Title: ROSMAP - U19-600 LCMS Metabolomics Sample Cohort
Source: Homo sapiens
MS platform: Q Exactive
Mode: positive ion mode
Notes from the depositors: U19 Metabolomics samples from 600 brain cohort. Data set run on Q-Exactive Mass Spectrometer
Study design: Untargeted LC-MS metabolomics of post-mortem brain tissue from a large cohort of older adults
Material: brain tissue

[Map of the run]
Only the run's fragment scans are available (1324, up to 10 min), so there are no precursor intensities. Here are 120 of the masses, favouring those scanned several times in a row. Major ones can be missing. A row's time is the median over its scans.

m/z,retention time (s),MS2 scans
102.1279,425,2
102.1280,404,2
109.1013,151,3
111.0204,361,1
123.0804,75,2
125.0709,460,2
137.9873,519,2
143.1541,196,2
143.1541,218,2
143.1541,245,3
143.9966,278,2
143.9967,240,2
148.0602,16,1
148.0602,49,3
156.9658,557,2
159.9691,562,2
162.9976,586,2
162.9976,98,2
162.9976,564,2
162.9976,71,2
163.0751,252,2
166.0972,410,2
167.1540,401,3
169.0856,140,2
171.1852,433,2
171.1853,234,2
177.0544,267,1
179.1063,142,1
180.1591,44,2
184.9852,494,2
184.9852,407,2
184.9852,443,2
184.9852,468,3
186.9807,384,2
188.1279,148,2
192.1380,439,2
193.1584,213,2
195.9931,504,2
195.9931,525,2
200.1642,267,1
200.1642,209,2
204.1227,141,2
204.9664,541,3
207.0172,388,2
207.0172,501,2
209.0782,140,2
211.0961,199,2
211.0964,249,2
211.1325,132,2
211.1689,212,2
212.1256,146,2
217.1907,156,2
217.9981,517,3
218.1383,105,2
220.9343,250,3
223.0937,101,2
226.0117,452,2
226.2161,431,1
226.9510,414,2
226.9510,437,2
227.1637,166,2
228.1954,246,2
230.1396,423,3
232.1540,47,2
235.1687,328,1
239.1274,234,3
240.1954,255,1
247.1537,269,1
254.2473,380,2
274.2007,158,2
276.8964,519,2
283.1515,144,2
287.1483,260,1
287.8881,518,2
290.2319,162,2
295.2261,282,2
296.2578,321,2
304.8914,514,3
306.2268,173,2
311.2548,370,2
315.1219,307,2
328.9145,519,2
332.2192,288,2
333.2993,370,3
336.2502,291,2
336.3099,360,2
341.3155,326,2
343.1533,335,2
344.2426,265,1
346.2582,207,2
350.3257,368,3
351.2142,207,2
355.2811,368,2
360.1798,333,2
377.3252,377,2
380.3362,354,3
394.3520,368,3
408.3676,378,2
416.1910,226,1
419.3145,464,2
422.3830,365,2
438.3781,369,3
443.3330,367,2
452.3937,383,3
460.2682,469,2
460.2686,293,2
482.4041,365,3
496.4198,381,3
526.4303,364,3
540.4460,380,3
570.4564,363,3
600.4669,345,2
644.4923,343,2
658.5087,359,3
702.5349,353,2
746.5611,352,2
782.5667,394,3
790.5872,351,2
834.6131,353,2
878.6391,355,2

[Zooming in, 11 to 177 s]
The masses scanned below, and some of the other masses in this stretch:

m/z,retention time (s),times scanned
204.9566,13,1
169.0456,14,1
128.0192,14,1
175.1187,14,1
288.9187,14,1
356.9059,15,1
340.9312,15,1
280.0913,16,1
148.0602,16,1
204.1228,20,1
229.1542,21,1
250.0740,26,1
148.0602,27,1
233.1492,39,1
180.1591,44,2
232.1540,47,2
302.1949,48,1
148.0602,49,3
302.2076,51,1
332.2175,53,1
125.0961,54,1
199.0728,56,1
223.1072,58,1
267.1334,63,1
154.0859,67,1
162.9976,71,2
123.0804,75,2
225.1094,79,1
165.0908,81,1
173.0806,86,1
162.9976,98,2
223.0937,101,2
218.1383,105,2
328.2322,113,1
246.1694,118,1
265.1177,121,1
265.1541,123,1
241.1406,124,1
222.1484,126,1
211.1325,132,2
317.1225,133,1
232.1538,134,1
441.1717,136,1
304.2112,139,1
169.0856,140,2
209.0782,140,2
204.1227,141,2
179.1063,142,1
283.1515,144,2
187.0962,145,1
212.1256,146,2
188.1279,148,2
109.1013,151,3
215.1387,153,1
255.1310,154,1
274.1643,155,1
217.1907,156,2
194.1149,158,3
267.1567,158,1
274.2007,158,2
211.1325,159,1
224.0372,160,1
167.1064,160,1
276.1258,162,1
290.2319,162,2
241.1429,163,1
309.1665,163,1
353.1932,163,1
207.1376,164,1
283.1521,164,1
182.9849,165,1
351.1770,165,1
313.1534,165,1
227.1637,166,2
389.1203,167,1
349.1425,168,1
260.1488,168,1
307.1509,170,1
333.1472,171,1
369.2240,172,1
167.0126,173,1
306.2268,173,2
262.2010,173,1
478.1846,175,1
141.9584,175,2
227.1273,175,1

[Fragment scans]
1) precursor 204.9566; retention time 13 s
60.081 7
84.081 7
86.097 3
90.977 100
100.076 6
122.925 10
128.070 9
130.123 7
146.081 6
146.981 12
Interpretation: Reads as inorganic or metal-containing ion. This scan alone may not settle the call.

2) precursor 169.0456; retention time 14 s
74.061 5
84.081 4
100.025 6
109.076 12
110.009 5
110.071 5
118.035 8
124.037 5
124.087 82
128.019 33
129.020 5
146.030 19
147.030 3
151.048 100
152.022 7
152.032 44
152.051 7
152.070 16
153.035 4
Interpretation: Likely magnesium adduct ion: MgC5H9N2O3+. This scan alone may not settle the call.

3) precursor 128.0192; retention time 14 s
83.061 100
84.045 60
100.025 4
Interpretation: Unknown.

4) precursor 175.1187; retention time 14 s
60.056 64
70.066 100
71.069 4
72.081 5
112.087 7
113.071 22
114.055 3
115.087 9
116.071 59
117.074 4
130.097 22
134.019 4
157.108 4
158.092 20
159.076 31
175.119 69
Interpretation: Tentatively Arginine, NC(N)=NCCCC(N)C(=O)O (C6H14N4O2, [M+H]+). Class: Carboxylic acids and derivatives.
Ranked candidates for C6H14N4O2 [M+H]+: Arginine, NC(N)=NCCCC(N)C(=O)O, p=0.68; not listed, p=0.32
Annotated peaks: 70.066 C4H8N+; 72.081 C4H10N+; 112.087 C5H10N3+ loss of CH5NO2; 113.071 C5H9N2O+ loss of CH6N2O; 115.087 C5H11N2O+ loss of CH4N2O; 116.071 C5H10NO2+ loss of CH5N3; 130.097 C5H12N3O+ loss of CH3NO; 158.092 C6H12N3O2+ loss of NH3; 175.119 C6H15N4O2+ (precursor)

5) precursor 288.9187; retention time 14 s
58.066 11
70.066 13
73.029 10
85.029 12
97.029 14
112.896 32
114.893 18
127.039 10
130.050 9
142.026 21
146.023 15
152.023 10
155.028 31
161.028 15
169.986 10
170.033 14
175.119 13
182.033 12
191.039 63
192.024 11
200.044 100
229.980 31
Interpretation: Reads as inorganic or metal-containing ion. This scan alone may not settle the call.

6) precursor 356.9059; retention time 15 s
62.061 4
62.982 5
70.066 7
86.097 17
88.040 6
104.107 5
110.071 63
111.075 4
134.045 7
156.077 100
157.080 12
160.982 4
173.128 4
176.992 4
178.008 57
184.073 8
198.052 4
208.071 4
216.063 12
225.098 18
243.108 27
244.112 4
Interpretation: Reads as inorganic or metal-containing ion. This scan alone may not settle the call.

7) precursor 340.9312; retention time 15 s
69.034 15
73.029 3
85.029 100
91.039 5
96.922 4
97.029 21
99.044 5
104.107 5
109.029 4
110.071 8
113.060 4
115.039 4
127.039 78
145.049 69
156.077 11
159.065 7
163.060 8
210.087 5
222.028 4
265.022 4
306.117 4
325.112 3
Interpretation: Fragments with one fitting formula: 127.039 C6H7O3+, 110.071 C5H8N3+, 99.044 C5H7O2+, 97.029 C5H5O2+, 91.039 C3H7O3+, 85.029 C4H5O2+.

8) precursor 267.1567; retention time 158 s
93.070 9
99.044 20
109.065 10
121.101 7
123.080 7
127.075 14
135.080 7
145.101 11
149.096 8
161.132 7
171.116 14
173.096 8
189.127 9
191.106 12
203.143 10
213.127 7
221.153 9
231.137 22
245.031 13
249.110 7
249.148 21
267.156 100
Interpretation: Best ion formula, uncertain: C13H24NaO4+. This scan alone may not settle the call.
Annotated peaks: 93.070 C7H9+; 99.044 C5H7O2+; 109.065 C7H9O+; 121.101 C9H13+; 123.080 C8H11O+; 127.075 C7H11O2+; 135.080 C9H11O+; 145.101 C11H13+; 149.096 C10H13O+; 161.132 C12H17+; 171.116 C13H15+; 189.127 C13H17O+; 267.156 C13H24NaO4+ (precursor)

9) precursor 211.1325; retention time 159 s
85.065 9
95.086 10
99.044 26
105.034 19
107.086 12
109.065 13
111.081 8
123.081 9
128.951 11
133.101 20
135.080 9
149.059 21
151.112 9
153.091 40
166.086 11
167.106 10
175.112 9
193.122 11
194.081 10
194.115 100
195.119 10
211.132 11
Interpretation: Likely formula C12H18O3 ([M+H]+, ion C12H19O3+).
Annotated peaks: 85.065 C5H9O+; 95.086 C7H11+; 99.044 C5H7O2+; 105.034 C7H5O+; 107.086 C8H11+; 109.065 C7H9O+; 111.081 C7H11O+; 123.081 C8H11O+ loss of C4H8O2; 133.101 C10H13+ loss of C2H6O3; 135.080 C9H11O+ loss of C3H8O2; 149.059 C9H9O2+; 151.112 C10H15O+ loss of C2H4O2; 153.091 C9H13O2+ loss of C3H6O; 167.106 C10H15O2+ loss of C2H4O; 175.112 C12H15O+ loss of 2 H2O; 193.122 C12H17O2+ loss of H2O; 211.132 C12H19O3+ (precursor)

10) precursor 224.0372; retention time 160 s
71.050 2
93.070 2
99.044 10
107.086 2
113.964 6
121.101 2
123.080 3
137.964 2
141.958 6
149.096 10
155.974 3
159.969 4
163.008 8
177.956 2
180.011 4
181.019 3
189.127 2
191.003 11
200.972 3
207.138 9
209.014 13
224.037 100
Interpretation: Likely formula C10H9NO3S ([M+H]+, ion C10H10NO3S+). This scan alone may not settle the call.
Annotated peaks: 71.050 C4H7O+; 93.070 C7H9+; 99.044 C5H7O2+; 113.964 C3NO2S+; 141.958 C4NO3S+ loss of C6H10; 163.008 C8H5NOS+•; 180.011 C8H6NO2S+ loss of C2H4O; 181.019 C8H7NO2S+•; 191.003 C9H5NO2S+•; 209.014 C9H7NO3S+•; 224.037 C10H10NO3S+ (precursor)

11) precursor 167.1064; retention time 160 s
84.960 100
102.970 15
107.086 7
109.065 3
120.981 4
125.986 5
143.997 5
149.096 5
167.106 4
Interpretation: Best ion formula, uncertain: C10H15O2+. Much of the strong signal is not assigned to this ion.

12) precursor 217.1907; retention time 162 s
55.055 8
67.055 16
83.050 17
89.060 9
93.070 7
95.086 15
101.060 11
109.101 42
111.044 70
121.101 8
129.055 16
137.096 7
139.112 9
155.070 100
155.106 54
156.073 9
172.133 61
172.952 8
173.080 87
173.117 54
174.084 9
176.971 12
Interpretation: Best ion formula, uncertain: C11H25N2O2+. Another ion of the same compound would help confirm this. Much of the strong signal is not assigned to this ion.

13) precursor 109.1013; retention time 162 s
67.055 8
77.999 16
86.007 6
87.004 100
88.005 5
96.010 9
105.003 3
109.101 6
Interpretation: Ion formula C8H13+; adduct and structure open. This scan alone may not settle the call. Much of the strong signal is not assigned to this ion.

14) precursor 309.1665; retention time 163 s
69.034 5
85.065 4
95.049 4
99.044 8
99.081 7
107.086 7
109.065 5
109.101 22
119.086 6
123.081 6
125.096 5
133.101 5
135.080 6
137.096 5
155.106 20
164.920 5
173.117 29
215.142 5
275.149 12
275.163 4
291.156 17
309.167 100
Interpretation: Best ion formula, uncertain: C15H26NaO5+.
Annotated peaks: 69.034 C4H5O+; 85.065 C5H9O+; 95.049 C6H7O+; 99.044 C5H7O2+; 99.081 C6H11O+; 107.086 C8H11+; 109.065 C7H9O+; 109.101 C8H13+; 119.086 C9H11+; 123.081 C8H11O+; 125.096 C8H13O+; 133.101 C10H13+; 135.080 C9H11O+; 137.096 C9H13O+; 155.106 C9H15O2+; 173.117 C9H17O3+; 215.142 C15H19O+; 291.156 C15H24NaO4+ loss of H2O; 309.167 C15H26NaO5+ (precursor)

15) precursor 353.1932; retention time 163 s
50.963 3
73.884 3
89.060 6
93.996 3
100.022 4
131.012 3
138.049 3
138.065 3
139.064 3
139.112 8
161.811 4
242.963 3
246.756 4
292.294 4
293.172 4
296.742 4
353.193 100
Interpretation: Best ion formula, uncertain: C17H30NaO6+. This scan alone may not settle the call.

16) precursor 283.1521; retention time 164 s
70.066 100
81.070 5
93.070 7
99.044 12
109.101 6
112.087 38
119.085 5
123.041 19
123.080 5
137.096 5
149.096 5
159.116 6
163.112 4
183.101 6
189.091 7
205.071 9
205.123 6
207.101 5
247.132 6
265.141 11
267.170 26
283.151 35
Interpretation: Neutral losses: H2O to 265.141. Fragments with one fitting formula: 159.116 C12H15+, 137.096 C9H13O+, 123.080 C8H11O+, 119.085 C9H11+, 112.087 C5H10N3+, 109.101 C8H13+, 99.044 C5H7O2+, 93.070 C7H9+.

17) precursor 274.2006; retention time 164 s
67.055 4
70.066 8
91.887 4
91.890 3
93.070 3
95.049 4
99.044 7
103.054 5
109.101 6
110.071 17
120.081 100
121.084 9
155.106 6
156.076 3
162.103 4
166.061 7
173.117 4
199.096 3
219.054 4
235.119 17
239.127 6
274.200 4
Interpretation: Best ion formula, uncertain: C14H28NO4+. This scan alone may not settle the call.
Annotated peaks: 70.066 C4H8N+; 99.044 C5H7O2+; 103.054 C8H7+; 109.101 C8H13+; 120.081 C8H10N+; 155.106 C9H15O2+; 173.117 C9H17O3+; 274.200 C14H28NO4+ (precursor)

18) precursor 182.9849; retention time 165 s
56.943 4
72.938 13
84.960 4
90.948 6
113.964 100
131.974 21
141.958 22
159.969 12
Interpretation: Reads as inorganic or metal-containing ion.

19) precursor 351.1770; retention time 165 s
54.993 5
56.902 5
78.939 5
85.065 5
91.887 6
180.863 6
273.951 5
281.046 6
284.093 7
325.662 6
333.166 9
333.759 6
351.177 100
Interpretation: Ion formula C17H28NaO6+; adduct and structure open. Another ion of the same compound would help confirm this.

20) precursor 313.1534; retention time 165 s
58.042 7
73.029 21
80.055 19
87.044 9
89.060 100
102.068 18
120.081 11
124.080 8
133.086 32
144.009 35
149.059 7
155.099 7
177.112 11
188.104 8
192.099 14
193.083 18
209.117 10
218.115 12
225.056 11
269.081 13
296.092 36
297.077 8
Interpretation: [M+H]+ of C18H20N2O3; a weak lead is Phe-Phe, NC(Cc1ccccc1)C(=O)NC(Cc1ccccc1)C(=O)O or something close to it. Class: Carboxylic acids and derivatives. This scan alone may not settle the call.
Annotated peaks: 73.029 C3H5O2+; 87.044 C4H7O2+; 120.081 C8H10N+; 149.059 C9H9O2+; 209.117 C12H17O3+; 225.056 C14H9O3+ loss of C4H12N2

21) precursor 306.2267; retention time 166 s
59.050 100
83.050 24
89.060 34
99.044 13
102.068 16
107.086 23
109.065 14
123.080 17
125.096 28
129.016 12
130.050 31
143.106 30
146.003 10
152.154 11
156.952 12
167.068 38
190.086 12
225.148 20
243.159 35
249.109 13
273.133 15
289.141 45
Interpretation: Best ion formula, uncertain: C15H32NO5+.
Annotated peaks: 59.050 C3H7O+; 83.050 C5H7O+; 89.060 C4H9O2+; 99.044 C5H7O2+; 107.086 C8H11+; 109.065 C7H9O+; 123.080 C8H11O+; 125.096 C8H13O+; 143.106 C8H15O2+; 225.148 C13H21O3+; 243.159 C13H23O4+

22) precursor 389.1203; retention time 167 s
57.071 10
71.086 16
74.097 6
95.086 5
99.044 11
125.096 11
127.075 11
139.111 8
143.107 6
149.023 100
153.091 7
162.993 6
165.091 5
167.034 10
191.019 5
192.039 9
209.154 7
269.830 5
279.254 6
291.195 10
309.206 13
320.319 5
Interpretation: Likely formula C18H22O8 ([M+Na]+, ion C18H22NaO8+). This scan alone may not settle the call.
Annotated peaks: 57.071 C4H9+; 71.086 C5H11+; 95.086 C7H11+; 99.044 C5H7O2+; 125.096 C8H13O+; 127.075 C7H11O2+; 139.111 C9H15O+; 143.107 C8H15O2+; 149.023 C8H5O3+; 153.091 C9H13O2+; 165.091 C10H13O2+; 167.034 C8H7O4+; 191.019 C6H7O7+

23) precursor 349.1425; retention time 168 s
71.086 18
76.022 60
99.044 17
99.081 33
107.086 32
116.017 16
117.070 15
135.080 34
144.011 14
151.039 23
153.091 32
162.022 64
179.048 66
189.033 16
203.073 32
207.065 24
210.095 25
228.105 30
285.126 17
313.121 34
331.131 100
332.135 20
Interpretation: Likely formula C14H24N2O6S ([M+H]+, ion C14H25N2O6S+). Class: Carboxylic acids and derivatives.
Ranked candidates for C14H24N2O6S [M+H]+: CCCCCC(=O)C(CC(=O)O)SCC(N)C(=O)NCC(=O)O (in silico), p=0.10; not listed, p=0.90
Annotated peaks: 71.086 C5H11+; 76.022 C2H6NS+; 99.044 C5H7O2+; 99.081 C6H11O+; 107.086 C8H11+; 116.017 C4H6NOS+; 117.070 C9H9+; 135.080 C9H11O+; 144.011 C5H6NO2S+; 151.039 C8H7O3+; 153.091 C9H13O2+; 162.022 C5H8NO3S+; 203.073 C9H15O3S+; 207.065 C11H11O4+; 210.095 C11H16NOS+; 228.105 C11H18NO2S+; 285.126 C13H21N2O3S+ loss of CH2O2 + H2O; 313.121 C14H21N2O4S+ loss of 2 H2O; 331.131 C14H23N2O5S+ loss of H2O

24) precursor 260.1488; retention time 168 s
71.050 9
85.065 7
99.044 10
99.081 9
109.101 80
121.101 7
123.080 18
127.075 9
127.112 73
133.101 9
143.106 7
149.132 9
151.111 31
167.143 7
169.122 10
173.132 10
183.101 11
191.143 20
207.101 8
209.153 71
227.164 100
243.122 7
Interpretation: Likely formula C12H18O5 ([M+NH4]+, ion C12H22NO5+).
Annotated peaks: 71.050 C4H7O+; 85.065 C5H9O+; 99.044 C5H7O2+; 99.081 C6H11O+; 109.101 C8H13+; 121.101 C9H13+; 123.080 C8H11O+; 127.075 C7H11O2+; 127.112 C8H15O+; 133.101 C10H13+; 143.106 C8H15O2+; 149.132 C11H17+; 151.111 C10H15O+; 167.143 C11H19O+ loss of CH3NO4; 169.122 C10H17O2+ loss of C2H5NO3; 183.101 C10H15O3+ loss of C2H7NO2; 207.101 C12H15O3+ loss of 2 H2O + NH3; 243.122 C12H19O5+ loss of NH3

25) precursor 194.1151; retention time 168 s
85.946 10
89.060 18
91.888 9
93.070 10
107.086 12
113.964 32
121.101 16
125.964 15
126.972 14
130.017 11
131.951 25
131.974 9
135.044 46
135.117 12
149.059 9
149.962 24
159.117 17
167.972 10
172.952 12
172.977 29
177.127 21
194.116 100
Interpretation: Reads as inorganic or metal-containing ion. This scan alone may not settle the call.

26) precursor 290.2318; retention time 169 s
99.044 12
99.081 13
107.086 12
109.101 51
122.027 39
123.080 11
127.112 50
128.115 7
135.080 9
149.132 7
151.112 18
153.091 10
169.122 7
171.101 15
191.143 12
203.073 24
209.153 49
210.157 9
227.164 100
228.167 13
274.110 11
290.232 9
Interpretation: Likely formula C15H28O4 ([M+NH4]+, ion C15H32NO4+).
Annotated peaks: 99.044 C5H7O2+; 99.081 C6H11O+; 107.086 C8H11+; 109.101 C8H13+; 123.080 C8H11O+; 127.112 C8H15O+; 135.080 C9H11O+; 149.132 C11H17+; 151.112 C10H15O+; 153.091 C9H13O2+; 191.143 C13H19O+; 209.153 C13H21O2+; 227.164 C13H23O3+; 290.232 C15H32NO4+ (precursor)

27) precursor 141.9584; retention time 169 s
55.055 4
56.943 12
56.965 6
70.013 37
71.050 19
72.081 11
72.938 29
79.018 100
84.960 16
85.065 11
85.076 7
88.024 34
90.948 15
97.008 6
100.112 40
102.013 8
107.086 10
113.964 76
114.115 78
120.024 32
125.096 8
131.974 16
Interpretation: Likely iron adduct ion: FeC3H4NO2+. This scan alone may not settle the call.

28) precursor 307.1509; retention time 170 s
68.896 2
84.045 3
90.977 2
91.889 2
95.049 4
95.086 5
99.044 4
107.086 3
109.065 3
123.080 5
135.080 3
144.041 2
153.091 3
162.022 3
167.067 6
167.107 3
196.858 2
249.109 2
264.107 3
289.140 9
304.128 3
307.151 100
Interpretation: Best ion formula, uncertain: C15H24NaO5+. This scan alone may not settle the call.
Annotated peaks: 95.049 C6H7O+; 95.086 C7H11+; 99.044 C5H7O2+; 107.086 C8H11+; 109.065 C7H9O+; 123.080 C8H11O+; 135.080 C9H11O+; 153.091 C9H13O2+; 167.067 C7H12NaO3+; 167.107 C10H15O2+; 289.140 C15H22NaO4+ loss of H2O; 307.151 C15H24NaO5+ (precursor)

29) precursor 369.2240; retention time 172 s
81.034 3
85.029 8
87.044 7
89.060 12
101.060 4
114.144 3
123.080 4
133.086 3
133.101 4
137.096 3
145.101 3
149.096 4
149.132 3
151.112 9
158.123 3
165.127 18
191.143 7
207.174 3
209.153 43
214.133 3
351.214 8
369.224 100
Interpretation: Likely formula C18H34O6 ([M+Na]+, ion C18H34NaO6+). This scan alone may not settle the call.
Annotated peaks: 81.034 C5H5O+; 85.029 C4H5O2+; 87.044 C4H7O2+; 89.060 C4H9O2+; 101.060 C5H9O2+; 123.080 C8H11O+; 133.086 C6H13O3+; 133.101 C10H13+; 137.096 C9H13O+; 145.101 C11H13+; 149.096 C10H13O+; 149.132 C11H17+; 151.112 C10H15O+; 165.127 C11H17O+; 191.143 C13H19O+; 207.174 C14H23O+; 209.153 C13H21O2+; 351.214 C18H32NaO5+ loss of H2O; 369.224 C18H34NaO6+ (precursor)

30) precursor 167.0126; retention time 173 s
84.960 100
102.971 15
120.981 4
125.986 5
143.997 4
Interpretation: Reads as inorganic or metal-containing ion.

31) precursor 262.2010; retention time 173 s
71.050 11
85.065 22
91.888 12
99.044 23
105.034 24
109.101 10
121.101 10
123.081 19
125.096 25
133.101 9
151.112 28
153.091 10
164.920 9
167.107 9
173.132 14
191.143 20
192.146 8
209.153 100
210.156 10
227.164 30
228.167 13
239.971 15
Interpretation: Likely formula C13H24O4 ([M+NH4]+, ion C13H28NO4+).
Annotated peaks: 71.050 C4H7O+; 85.065 C5H9O+; 99.044 C5H7O2+; 105.034 C7H5O+; 109.101 C8H13+; 121.101 C9H13+; 123.081 C8H11O+; 125.096 C8H13O+; 133.101 C10H13+; 151.112 C10H15O+; 167.107 C10H15O2+; 173.132 C13H17+; 191.143 C13H19O+; 209.153 C13H21O2+ loss of 2 H2O + NH3; 227.164 C13H23O3+ loss of H2O + NH3

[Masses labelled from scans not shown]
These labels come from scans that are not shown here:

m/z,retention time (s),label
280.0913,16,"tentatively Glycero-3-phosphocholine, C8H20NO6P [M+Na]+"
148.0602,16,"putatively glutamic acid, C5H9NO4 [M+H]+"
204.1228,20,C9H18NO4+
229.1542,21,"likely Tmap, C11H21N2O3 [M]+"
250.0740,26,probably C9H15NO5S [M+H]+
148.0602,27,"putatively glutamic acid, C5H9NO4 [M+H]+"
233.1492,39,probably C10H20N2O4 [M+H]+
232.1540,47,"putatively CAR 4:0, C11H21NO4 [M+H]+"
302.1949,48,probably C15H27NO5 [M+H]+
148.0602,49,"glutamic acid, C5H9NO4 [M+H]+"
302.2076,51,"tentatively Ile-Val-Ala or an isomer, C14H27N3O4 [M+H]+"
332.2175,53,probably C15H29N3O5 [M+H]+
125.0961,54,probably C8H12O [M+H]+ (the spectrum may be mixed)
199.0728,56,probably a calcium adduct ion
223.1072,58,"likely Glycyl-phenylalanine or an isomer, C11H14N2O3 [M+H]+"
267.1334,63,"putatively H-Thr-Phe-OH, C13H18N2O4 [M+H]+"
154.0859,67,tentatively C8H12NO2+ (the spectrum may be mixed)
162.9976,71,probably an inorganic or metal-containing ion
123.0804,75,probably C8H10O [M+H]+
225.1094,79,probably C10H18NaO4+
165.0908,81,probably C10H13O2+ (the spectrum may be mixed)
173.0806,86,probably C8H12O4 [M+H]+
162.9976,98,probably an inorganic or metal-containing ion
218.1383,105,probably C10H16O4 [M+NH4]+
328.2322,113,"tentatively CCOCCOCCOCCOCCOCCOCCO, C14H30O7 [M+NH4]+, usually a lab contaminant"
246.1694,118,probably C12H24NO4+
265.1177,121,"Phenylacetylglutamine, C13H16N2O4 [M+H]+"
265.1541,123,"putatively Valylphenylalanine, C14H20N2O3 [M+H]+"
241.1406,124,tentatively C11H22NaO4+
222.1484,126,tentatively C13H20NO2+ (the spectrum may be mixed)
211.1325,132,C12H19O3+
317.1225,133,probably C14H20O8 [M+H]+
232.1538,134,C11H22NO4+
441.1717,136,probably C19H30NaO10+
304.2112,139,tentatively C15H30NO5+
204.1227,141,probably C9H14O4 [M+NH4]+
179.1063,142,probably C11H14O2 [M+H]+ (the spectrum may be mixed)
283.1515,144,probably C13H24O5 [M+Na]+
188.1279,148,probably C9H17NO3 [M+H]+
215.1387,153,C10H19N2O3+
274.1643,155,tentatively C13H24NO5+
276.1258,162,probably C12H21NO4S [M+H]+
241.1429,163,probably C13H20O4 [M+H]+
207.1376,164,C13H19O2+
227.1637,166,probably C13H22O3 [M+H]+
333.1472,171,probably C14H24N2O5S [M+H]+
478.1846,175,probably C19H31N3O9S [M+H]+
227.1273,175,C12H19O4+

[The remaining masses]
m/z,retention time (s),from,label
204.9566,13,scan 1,probably an inorganic or metal-containing ion
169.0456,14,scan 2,probably a magnesium adduct ion
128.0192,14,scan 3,no label
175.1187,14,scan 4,"tentatively Arginine, C6H14N4O2 [M+H]+"
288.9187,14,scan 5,probably an inorganic or metal-containing ion
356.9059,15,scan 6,probably an inorganic or metal-containing ion
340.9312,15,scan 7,no label
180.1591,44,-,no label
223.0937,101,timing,probably [M+Na]+ of the molecule that gives 218.1383 (C10H16O4)
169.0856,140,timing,probably [M+H-H2O]+ of the molecule that gives 204.1227 (C9H14O4)
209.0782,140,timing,probably [M+Na]+ of the molecule that gives 204.1227 (C9H14O4)
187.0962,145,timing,probably [M+H]+ of the molecule that gives 204.1227 (C9H14O4)
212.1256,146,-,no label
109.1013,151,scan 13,probably C8H13+ (the spectrum may be mixed)
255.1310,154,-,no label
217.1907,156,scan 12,tentatively C11H25N2O2+ (the spectrum may be mixed)
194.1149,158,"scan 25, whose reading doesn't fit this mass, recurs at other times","no label (perhaps background, or a peak's tail)"
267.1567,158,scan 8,tentatively C13H24NaO4+
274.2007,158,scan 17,tentatively C14H28NO4+
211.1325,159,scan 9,probably C12H18O3 [M+H]+
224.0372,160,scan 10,probably C10H9NO3S [M+H]+
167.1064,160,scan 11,tentatively C10H15O2+ (the spectrum may be mixed)
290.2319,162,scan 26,probably C15H28O4 [M+NH4]+
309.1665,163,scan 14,tentatively C15H26NaO5+
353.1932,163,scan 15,tentatively C17H30NaO6+
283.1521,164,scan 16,no label
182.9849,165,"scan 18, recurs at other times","probably an inorganic or metal-containing ion (perhaps background, or a peak's tail)"
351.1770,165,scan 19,probably C17H28NaO6+
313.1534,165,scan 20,"tentatively Phe-Phe or an isomer, C18H20N2O3 [M+H]+"
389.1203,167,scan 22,probably C18H22O8 [M+Na]+
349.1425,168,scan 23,probably C14H24N2O6S [M+H]+
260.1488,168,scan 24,probably C12H18O5 [M+NH4]+
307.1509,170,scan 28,tentatively C15H24NaO5+
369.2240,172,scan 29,probably C18H34O6 [M+Na]+
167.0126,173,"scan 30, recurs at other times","probably an inorganic or metal-containing ion (perhaps background, or a peak's tail)"
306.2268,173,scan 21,tentatively C15H32NO5+
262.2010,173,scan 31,probably C13H24O4 [M+NH4]+
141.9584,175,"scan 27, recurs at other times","probably an iron adduct ion (perhaps background, or a peak's tail)"

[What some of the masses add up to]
- At 105 s, 2 masses probably come from one molecule, C10H16O4: 218.1383 [M+NH4]+ and 223.0937 [M+Na]+.
- At 141 s, 4 masses probably come from one molecule, C9H14O4: 204.1227 [M+NH4]+, 187.0962 [M+H]+, 209.0782 [M+Na]+ and 169.0856 [M+H-H2O]+.